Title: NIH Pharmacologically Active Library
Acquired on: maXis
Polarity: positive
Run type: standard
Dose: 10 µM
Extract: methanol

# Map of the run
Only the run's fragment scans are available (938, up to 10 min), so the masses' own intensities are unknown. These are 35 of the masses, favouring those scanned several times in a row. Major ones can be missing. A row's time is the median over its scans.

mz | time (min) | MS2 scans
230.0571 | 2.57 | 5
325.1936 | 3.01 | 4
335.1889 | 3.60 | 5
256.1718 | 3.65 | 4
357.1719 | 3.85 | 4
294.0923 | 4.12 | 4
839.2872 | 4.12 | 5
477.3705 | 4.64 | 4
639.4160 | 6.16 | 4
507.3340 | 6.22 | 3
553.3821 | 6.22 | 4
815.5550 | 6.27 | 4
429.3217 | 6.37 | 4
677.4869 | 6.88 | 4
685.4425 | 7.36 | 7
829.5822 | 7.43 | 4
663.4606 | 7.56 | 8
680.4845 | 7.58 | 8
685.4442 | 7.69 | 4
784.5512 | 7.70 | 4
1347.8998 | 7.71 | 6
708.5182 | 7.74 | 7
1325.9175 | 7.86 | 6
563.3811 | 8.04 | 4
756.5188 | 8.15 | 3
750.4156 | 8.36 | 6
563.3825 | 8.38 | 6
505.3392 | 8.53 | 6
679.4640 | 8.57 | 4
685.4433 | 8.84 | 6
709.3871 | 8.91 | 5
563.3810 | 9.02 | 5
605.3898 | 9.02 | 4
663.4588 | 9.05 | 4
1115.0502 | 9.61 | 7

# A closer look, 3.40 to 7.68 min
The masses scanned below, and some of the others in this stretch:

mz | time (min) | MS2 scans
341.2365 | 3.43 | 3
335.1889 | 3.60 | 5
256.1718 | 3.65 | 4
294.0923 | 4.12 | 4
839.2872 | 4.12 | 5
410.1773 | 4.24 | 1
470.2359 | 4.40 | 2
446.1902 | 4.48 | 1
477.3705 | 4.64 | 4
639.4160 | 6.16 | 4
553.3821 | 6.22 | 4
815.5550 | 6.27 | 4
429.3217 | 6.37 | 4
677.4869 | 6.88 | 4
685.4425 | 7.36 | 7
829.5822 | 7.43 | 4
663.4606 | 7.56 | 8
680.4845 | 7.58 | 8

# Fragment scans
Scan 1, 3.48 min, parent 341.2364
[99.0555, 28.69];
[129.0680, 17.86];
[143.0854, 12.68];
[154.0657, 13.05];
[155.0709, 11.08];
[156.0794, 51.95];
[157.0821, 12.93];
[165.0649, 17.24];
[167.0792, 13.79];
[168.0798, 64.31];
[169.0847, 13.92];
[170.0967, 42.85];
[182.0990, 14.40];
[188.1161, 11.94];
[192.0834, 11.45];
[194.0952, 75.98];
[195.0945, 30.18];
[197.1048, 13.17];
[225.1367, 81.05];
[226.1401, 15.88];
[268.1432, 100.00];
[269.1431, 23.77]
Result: [M+H]+ of C20H28N4O: terguride, CCN(CC)C(=O)NC1CC2c3cccc4[nH]cc(c34)CC2N(C)C1, or an isomer much like it. Estimated probability 1.00.

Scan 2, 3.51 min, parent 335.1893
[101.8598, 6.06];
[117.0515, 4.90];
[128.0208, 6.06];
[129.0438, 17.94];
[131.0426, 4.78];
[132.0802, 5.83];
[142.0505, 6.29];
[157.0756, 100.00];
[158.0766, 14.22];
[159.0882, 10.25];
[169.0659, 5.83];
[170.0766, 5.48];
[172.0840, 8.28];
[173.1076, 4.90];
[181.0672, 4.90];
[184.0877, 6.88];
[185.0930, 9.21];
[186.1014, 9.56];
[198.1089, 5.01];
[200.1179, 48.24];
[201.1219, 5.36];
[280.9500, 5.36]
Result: C20H22N4O, seen as [M+H]+; assigned to Cc1cccc(C(=O)NCN2CCN(c3ccccc3C#N)CC2)c1. Estimated probability 1.00.
Ranked candidates for C20H22N4O [M+H]+: Cc1cccc(C(=O)NCN2CCN(c3ccccc3C#N)CC2)c1 (100%) | none of these (0%)

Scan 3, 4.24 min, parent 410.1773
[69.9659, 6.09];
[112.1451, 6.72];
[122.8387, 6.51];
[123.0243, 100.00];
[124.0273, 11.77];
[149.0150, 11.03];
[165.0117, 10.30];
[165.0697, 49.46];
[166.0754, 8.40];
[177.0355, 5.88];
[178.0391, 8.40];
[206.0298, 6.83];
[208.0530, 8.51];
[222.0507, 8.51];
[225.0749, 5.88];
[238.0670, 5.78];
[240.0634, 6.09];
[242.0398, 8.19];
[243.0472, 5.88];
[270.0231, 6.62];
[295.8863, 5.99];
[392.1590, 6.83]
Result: Ion formula C22H24F4NO2+; adduct and structure open. Estimated probability 1.00.

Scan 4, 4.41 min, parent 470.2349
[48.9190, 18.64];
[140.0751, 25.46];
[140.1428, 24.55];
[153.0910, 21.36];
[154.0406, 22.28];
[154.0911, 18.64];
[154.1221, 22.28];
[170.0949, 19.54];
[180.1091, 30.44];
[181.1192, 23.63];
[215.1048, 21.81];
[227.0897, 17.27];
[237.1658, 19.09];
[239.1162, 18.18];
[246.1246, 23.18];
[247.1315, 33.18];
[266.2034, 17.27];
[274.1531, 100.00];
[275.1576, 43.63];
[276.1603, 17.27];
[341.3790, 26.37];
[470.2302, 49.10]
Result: C25H32ClN5O2, seen as [M+H]+; assigned to nefazodone, CCc1nn(CCCN2CCN(c3cccc(Cl)c3)CC2)c(=O)n1CCOc1ccccc1. Estimated probability 0.92.
Ranked candidates for C25H32ClN5O2 [M+H]+: nefazodone, CCc1nn(CCCN2CCN(c3cccc(Cl)c3)CC2)c(=O)n1CCOc1ccccc1 (92%) | none of these (8%)

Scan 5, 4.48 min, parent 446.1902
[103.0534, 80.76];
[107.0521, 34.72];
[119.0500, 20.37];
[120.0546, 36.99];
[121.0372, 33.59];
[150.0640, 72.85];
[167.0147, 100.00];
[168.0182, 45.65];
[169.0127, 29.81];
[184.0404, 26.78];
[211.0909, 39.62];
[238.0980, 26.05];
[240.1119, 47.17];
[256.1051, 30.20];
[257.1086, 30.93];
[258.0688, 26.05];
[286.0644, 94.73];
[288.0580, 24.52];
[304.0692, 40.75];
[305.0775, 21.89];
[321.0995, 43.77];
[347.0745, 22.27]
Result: Likely formula C21H27N5O4S ([M+H]+, ion C21H28N5O4S+). Estimated probability 1.00.
Ranked candidates for C21H27N5O4S [M+H]+: Cc1cncc(C(=O)NCCc2ccc(S(=O)(=O)NC(=O)NC3CCCCC3)cc2)n1 (14%) | none of these (86%)

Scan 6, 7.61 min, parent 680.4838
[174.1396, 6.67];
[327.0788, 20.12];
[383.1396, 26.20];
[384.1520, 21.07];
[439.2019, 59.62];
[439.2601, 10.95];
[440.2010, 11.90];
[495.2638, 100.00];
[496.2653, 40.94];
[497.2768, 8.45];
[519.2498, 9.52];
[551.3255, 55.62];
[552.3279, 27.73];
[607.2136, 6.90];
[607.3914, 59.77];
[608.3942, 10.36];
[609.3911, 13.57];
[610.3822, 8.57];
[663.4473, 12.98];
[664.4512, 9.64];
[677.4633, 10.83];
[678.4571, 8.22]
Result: Ion formula C42H67NO4P+; adduct and structure open. Estimated probability 0.94.

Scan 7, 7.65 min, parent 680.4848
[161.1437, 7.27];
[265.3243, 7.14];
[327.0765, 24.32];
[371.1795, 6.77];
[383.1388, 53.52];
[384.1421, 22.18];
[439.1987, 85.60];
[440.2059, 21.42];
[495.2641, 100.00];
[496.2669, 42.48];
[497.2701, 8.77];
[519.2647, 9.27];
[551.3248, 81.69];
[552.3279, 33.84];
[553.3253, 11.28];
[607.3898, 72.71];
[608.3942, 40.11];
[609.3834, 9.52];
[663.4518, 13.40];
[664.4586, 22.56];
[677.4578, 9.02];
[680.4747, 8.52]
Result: Ion formula C42H67NO4P+; adduct and structure open. Estimated probability 0.94.

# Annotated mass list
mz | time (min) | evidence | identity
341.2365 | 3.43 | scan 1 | terguride or an isomer, C20H28N4O [M+H]+
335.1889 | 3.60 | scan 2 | Cc1cccc(C(=O)NCN2CCN(c3ccccc3C#N)CC2)c1, C20H22N4O [M+H]+
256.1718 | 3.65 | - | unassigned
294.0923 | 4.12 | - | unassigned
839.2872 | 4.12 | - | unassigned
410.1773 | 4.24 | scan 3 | C22H24F4NO2+
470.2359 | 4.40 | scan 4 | nefazodone, C25H32ClN5O2 [M+H]+
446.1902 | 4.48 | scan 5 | probably C21H27N5O4S [M+H]+
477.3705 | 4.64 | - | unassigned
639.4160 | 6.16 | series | probably an ethoxylated polymer, in a series with steps of C2H4O
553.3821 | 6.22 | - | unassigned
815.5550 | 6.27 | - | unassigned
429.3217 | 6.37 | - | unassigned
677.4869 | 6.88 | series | probably an ethoxylated polymer, in a series with steps of C2H4O
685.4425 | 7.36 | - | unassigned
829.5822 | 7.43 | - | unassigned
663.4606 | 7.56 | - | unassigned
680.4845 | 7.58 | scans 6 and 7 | C42H67NO4P+